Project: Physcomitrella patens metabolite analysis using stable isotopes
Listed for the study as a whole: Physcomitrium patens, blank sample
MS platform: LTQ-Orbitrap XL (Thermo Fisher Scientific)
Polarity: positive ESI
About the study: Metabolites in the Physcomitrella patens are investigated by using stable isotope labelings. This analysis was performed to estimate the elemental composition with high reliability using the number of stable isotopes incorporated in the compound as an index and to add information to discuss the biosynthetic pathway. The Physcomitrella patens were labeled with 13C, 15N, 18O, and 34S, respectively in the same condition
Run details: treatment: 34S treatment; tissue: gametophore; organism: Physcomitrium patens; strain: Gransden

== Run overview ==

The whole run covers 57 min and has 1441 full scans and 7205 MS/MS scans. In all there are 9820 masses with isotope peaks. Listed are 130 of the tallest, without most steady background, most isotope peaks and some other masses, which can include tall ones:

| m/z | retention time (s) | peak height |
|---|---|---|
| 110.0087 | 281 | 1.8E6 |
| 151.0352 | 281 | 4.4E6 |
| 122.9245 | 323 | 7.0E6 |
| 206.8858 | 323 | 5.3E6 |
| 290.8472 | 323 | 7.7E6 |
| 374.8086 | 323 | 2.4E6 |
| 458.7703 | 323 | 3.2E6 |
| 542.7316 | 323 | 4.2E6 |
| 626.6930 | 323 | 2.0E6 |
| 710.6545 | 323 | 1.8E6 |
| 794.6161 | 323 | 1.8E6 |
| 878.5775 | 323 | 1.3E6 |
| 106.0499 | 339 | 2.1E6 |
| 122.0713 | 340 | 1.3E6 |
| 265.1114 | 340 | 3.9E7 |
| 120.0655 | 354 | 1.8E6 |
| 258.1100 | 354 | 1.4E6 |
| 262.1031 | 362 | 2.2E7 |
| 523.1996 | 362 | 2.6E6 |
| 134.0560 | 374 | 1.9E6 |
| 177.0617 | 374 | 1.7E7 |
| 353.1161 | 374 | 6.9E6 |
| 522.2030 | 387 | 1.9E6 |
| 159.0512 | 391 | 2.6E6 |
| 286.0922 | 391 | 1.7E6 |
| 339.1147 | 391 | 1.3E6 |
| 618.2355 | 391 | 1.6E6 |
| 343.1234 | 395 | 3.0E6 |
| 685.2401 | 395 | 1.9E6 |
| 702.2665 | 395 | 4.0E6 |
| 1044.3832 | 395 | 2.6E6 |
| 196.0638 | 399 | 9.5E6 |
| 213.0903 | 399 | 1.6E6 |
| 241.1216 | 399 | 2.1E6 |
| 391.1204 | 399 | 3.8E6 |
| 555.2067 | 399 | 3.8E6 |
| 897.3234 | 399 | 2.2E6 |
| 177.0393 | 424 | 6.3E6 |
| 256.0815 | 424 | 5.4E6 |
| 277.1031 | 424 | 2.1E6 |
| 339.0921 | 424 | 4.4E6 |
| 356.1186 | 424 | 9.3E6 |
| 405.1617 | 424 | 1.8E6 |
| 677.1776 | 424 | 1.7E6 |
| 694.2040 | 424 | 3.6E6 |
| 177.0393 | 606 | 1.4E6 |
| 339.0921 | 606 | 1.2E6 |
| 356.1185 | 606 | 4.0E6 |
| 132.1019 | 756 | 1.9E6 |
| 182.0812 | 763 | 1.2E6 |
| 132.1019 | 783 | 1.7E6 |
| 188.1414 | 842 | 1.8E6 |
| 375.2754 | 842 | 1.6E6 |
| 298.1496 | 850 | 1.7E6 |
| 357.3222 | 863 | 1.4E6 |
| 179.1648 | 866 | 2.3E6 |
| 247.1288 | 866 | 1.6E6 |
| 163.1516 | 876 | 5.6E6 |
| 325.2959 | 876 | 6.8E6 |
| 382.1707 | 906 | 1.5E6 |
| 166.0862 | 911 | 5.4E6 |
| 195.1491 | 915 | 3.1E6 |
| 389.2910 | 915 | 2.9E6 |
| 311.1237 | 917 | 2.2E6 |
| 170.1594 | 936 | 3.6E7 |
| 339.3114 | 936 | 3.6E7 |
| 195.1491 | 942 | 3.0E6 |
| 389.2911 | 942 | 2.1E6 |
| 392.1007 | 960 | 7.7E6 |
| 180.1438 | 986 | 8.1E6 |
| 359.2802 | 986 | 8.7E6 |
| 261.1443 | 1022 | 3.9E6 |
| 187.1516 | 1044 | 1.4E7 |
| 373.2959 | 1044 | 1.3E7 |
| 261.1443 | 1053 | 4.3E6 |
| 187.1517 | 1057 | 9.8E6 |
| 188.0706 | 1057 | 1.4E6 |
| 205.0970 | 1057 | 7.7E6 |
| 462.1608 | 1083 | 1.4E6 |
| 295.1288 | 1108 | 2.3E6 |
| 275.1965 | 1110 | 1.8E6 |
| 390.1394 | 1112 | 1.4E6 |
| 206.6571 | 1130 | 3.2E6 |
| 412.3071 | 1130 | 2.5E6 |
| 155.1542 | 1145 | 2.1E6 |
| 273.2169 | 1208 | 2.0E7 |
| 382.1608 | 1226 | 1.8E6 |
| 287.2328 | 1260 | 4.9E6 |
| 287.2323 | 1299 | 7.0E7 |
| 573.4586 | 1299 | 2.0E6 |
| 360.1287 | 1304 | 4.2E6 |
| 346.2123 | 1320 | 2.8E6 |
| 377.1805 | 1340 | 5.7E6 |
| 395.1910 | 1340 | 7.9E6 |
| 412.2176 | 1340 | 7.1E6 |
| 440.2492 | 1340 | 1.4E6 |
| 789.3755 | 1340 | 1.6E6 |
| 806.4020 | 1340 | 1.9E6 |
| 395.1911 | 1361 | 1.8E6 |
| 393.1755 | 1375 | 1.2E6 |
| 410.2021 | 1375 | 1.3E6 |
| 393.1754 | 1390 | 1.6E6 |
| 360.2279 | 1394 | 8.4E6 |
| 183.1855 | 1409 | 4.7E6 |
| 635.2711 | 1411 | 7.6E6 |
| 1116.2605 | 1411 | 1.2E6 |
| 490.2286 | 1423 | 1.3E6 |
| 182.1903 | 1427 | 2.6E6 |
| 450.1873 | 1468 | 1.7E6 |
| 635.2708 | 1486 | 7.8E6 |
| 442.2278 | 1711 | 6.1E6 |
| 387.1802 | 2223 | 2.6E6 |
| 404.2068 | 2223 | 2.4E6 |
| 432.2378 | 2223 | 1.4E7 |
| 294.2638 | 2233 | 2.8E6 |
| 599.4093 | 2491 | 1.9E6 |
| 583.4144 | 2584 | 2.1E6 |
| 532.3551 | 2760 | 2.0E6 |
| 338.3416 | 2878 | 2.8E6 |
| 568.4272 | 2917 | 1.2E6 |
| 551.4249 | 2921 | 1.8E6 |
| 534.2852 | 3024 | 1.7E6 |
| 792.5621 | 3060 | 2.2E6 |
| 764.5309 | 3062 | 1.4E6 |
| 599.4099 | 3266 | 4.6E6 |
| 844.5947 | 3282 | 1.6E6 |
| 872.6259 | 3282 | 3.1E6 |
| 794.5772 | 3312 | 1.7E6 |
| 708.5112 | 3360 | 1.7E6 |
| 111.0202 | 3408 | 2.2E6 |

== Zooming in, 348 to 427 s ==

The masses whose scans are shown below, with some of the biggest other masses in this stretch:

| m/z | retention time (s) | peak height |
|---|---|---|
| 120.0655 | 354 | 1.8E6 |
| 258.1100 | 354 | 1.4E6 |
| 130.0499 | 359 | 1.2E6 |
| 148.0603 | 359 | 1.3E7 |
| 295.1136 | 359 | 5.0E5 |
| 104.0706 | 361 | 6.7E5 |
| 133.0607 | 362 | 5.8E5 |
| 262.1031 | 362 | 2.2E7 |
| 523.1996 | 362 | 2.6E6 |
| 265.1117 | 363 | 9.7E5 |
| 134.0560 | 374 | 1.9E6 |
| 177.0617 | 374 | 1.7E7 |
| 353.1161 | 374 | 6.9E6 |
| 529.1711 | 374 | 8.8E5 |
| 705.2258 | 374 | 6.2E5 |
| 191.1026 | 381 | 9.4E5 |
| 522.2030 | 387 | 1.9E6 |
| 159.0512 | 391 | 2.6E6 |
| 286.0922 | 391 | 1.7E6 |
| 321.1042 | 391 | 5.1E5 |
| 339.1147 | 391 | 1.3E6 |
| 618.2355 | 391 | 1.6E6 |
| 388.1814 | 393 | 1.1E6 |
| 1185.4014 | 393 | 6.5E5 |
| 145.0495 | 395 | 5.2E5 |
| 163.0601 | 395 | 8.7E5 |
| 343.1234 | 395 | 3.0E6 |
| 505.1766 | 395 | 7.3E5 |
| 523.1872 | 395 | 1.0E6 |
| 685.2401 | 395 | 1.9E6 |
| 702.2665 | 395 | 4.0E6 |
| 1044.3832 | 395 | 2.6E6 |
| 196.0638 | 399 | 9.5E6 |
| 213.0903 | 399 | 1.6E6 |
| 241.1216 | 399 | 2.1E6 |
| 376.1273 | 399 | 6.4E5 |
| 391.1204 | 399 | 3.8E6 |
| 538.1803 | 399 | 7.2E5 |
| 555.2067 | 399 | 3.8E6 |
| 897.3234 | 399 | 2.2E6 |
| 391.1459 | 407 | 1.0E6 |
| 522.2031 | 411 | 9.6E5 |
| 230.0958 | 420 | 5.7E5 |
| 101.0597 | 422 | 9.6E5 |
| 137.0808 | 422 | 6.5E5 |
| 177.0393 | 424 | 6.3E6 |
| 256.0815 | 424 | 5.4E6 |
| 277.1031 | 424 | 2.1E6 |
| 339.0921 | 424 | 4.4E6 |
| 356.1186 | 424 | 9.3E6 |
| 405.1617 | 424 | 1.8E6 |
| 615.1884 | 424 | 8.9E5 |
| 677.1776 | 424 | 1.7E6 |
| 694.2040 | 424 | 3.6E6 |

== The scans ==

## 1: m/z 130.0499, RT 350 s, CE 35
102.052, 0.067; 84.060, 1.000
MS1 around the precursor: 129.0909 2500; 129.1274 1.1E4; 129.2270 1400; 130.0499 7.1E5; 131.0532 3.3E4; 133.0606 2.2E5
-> Ion formula C5H8NO3+; adduct and structure open. Some main peaks are unassigned, so the spectrum may be mixed.

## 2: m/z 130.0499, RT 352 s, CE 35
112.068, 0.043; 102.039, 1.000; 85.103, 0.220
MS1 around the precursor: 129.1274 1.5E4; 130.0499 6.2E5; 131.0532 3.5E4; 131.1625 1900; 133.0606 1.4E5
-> Ion formula probably C5H8NO3+. Some main peaks are unassigned, so the spectrum may be mixed.

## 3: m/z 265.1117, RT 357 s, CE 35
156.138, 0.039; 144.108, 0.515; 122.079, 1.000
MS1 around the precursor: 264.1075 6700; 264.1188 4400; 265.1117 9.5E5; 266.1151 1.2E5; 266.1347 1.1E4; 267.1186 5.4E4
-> Ion formula probably C12H17N4OS+. A better scan would help confirm this. Some main peaks are unassigned, so the spectrum may be mixed.

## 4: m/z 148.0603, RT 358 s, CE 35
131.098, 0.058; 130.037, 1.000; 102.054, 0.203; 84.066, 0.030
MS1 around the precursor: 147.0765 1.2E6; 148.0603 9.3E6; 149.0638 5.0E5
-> Ion formula probably C5H10NO4+. Some main peaks are unassigned, so the spectrum may be mixed.

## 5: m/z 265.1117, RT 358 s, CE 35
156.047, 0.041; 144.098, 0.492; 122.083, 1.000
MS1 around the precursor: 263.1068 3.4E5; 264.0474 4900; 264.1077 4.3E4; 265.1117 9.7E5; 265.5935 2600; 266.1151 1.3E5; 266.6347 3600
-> Tentatively Thiamine, Cc1ncc(C[n+]2csc(CCO)c2C)c(N)n1 (C12H17N4OS, [M]+). A better scan would help confirm this.
Peaks: m/z 156.047 C7H10NOS+
Chance of each structure for C12H17N4OS [M]+: Thiamine, Cc1ncc(C[n+]2csc(CCO)c2C)c(N)n1: 0.60; Cc1nc(N)cc(C[n+]2csc(CCO)c2C)n1: 0.03; something else: 0.37

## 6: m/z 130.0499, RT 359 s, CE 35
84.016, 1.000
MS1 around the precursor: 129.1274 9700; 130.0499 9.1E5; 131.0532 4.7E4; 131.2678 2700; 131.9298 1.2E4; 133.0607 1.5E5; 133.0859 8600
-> Ion formula probably C5H8NO3+. This ion alone may not settle the call. Some main peaks are unassigned, so the spectrum may be mixed.

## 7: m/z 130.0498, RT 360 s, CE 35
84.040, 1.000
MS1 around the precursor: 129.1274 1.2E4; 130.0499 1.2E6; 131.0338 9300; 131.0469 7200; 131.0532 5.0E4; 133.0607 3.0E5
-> Ion formula probably C5H8NO3+. This ion alone may not settle the call. Some main peaks are unassigned, so the spectrum may be mixed.

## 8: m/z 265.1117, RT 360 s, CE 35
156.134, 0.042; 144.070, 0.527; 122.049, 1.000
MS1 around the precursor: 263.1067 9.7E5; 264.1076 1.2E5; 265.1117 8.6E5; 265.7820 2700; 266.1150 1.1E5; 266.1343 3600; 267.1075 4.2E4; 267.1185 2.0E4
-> Tentatively Thiamine, Cc1ncc(C[n+]2csc(CCO)c2C)c(N)n1 (C12H17N4OS, [M]+). A better scan would help confirm this.
Chance of each structure for C12H17N4OS [M]+: Thiamine, Cc1ncc(C[n+]2csc(CCO)c2C)c(N)n1: 0.60; Cc1nc(N)cc(C[n+]2csc(CCO)c2C)n1: 0.03; something else: 0.37

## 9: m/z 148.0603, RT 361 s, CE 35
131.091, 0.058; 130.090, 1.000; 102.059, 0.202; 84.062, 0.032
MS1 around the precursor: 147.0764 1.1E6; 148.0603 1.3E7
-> Ion formula probably C5H10NO4+. Some main peaks are unassigned, so the spectrum may be mixed.

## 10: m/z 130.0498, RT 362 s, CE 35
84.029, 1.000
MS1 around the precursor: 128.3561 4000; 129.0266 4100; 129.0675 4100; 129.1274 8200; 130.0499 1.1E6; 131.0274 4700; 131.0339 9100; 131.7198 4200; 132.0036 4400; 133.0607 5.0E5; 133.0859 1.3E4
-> Ion formula probably C5H8NO3+. Some main peaks are unassigned, so the spectrum may be mixed.

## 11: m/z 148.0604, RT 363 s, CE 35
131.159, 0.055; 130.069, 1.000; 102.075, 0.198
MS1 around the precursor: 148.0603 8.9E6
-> Ion formula probably C5H10NO4+. A better scan would help confirm this. Some main peaks are unassigned, so the spectrum may be mixed.

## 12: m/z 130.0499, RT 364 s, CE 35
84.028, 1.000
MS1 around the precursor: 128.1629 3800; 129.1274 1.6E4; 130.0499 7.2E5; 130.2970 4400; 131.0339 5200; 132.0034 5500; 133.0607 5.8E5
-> Ion formula probably C5H8NO3+. This ion alone may not settle the call. Some main peaks are unassigned, so the spectrum may be mixed.

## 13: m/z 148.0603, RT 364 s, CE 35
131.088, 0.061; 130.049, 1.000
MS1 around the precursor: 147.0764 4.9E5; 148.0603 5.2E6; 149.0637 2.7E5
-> Ion formula probably C5H10NO4+.
Peaks: m/z 130.049 C5H8NO3+
Chance of each structure for C5H9NO4 [M+H]+: glutamic acid, NC(CCC(=O)O)C(=O)O: 0.26; something else: 0.74

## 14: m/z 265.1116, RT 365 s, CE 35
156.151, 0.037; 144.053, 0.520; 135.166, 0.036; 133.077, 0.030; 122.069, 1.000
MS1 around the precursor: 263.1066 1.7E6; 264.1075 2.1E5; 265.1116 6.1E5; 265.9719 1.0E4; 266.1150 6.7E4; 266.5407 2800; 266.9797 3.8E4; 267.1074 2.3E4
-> Ion formula probably C12H17N4OS+. Some main peaks are unassigned, so the spectrum may be mixed.

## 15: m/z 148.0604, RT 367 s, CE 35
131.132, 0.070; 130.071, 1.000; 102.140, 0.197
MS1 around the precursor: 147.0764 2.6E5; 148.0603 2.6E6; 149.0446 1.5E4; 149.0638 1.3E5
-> Ion formula C5H10NO4+; adduct and structure open. This ion alone may not settle the call. Some main peaks are unassigned, so the spectrum may be mixed.

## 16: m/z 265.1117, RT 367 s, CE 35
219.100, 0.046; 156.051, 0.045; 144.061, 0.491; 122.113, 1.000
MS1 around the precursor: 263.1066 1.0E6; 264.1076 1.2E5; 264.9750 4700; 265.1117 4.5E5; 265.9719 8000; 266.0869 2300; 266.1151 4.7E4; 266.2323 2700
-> Ion formula probably C12H17N4OS+. A better scan would help confirm this. Some main peaks are unassigned, so the spectrum may be mixed.

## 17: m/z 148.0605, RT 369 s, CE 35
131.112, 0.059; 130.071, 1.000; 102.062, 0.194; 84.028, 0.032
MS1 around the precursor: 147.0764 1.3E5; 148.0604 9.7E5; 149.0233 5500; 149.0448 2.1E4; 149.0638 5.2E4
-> Ion formula probably C5H10NO4+. This ion alone may not settle the call. Some main peaks are unassigned, so the spectrum may be mixed.

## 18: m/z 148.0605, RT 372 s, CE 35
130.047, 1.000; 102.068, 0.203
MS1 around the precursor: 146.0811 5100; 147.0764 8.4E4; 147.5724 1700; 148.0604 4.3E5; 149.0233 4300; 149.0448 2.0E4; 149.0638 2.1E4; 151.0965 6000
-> Ion formula probably C5H10NO4+.

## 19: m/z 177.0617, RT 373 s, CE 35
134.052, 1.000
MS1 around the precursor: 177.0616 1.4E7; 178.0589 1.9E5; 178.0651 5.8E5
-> Ion formula probably C4H9N4O4+. Some main peaks are unassigned, so the spectrum may be mixed.

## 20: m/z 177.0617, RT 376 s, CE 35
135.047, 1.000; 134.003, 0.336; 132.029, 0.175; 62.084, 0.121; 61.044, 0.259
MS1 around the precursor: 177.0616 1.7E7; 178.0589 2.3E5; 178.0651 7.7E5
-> Ion formula probably C4H9N4O4+. Some main peaks are unassigned, so the spectrum may be mixed.

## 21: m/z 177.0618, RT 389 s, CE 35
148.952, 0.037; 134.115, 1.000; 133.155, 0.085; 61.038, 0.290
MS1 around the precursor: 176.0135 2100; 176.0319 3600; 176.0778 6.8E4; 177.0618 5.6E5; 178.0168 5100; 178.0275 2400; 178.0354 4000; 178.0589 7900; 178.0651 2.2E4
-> Ion formula probably C4H9N4O4+. Some main peaks are unassigned, so the spectrum may be mixed.

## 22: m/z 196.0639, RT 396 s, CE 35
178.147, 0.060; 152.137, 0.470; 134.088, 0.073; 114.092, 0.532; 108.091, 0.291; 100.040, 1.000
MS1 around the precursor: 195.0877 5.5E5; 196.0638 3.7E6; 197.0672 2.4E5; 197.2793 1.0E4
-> Ion formula probably C6H14NO4S+.
Peaks: m/z 114.092 C6H12NO+; m/z 100.040 C4H6NO2+
Chance of each structure for C6H13NO4S [M+H]+: MES, O=S(=O)(O)CCN1CCOCC1: 0.47; something else: 0.53

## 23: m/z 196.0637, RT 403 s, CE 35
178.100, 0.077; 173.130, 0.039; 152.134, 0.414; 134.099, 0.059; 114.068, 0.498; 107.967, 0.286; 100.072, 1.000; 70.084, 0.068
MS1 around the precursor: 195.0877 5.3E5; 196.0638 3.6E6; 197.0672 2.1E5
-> Ion formula probably C6H14NO4S+.

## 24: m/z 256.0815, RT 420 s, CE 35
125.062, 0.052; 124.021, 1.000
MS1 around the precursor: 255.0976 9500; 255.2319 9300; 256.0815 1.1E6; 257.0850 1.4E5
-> Ion formula C11H14NO6+; adduct and structure open. A better scan would help confirm this. Some main peaks are unassigned, so the spectrum may be mixed.

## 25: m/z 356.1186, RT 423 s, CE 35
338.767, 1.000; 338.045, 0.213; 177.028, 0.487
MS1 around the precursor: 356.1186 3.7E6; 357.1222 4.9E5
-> Ion formula probably C12H22NO11+. This ion alone may not settle the call. Some main peaks are unassigned, so the spectrum may be mixed.

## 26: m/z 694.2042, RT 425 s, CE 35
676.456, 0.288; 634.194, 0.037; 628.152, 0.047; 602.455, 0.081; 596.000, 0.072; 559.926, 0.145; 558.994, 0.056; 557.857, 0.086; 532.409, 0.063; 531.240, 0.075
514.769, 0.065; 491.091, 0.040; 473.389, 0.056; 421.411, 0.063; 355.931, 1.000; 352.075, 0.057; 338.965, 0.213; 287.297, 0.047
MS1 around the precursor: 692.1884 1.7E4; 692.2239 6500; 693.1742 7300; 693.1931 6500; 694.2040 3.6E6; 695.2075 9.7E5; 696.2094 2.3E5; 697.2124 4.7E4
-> Tentatively ascorbyl glucoside, O=C1OC(C(O)CO)C(O)=C1OC1OC(CO)C(O)C(O)C1O or a related isomer (C12H18O11, [2M+NH4]+). This ion alone may not settle the call.
Peaks: m/z 628.152 C19H34NO22+; m/z 491.091 C15H23O18+; m/z 352.075 C8H18NO14+

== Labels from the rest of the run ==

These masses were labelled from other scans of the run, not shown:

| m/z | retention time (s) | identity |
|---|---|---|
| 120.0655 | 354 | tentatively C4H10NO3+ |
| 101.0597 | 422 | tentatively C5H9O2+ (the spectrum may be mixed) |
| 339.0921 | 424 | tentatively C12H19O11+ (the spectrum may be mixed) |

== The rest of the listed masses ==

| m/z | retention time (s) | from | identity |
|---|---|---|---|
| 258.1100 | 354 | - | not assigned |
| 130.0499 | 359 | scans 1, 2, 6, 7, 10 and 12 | probably C5H8NO3+ (the spectrum may be mixed) |
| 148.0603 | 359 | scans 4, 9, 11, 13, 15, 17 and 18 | tentatively C5H10NO4+ (the spectrum may be mixed) |
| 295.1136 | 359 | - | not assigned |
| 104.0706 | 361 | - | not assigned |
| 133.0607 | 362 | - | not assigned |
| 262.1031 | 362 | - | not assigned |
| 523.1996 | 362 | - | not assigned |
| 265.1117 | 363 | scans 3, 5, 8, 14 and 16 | tentatively Thiamine, C12H17N4OS [M]+ |
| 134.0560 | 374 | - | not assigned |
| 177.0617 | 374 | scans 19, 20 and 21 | tentatively C4H9N4O4+ (the spectrum may be mixed) |
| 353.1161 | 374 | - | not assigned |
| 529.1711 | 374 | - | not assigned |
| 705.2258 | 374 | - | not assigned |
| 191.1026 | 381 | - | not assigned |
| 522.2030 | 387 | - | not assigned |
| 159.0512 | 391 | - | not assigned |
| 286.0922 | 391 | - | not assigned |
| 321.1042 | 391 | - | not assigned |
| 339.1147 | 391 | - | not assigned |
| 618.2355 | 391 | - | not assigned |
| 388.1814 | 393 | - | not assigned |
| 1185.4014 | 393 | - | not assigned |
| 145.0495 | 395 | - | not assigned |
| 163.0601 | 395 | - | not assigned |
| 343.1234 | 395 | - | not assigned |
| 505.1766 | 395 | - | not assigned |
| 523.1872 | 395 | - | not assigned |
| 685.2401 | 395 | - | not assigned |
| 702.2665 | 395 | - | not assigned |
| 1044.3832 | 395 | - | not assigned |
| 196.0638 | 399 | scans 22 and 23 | tentatively C6H14NO4S+, which with 213.0903 and 391.1204 fits [M+H]+ of C6H13NO4S |
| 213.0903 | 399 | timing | probably [M+NH4]+ of the molecule that gives 196.0638 (tentatively C6H13NO4S) |
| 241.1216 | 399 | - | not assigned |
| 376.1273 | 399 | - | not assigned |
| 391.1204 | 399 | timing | probably [2M+H]+ of the molecule that gives 196.0638 (tentatively C6H13NO4S) |
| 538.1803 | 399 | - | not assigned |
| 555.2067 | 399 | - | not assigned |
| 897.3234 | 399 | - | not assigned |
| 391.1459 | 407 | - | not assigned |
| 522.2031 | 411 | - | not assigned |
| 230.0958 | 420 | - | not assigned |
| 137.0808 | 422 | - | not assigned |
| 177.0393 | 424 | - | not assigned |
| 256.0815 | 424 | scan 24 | probably C11H14NO6+ (the spectrum may be mixed) |
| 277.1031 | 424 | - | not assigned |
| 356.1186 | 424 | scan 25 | tentatively C12H22NO11+ (the spectrum may be mixed) |
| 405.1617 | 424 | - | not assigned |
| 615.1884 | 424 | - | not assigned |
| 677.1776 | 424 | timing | probably [2M+H]+ of the molecule that gives 694.2040 (tentatively ascorbyl glucoside or an isomer) |
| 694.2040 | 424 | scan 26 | tentatively ascorbyl glucoside or an isomer, C12H18O11 [2M+NH4]+ |

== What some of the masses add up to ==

- At 399 s, 3 masses probably come from one molecule, C6H13NO4S: 196.0638 [M+H]+, 213.0903 [M+NH4]+ and 391.1204 [2M+H]+.
- At 424 s, 2 masses probably come from one molecule, tentatively ascorbyl glucoside or an isomer (C12H18O11): 694.2040 [2M+NH4]+ and 677.1776 [2M+H]+.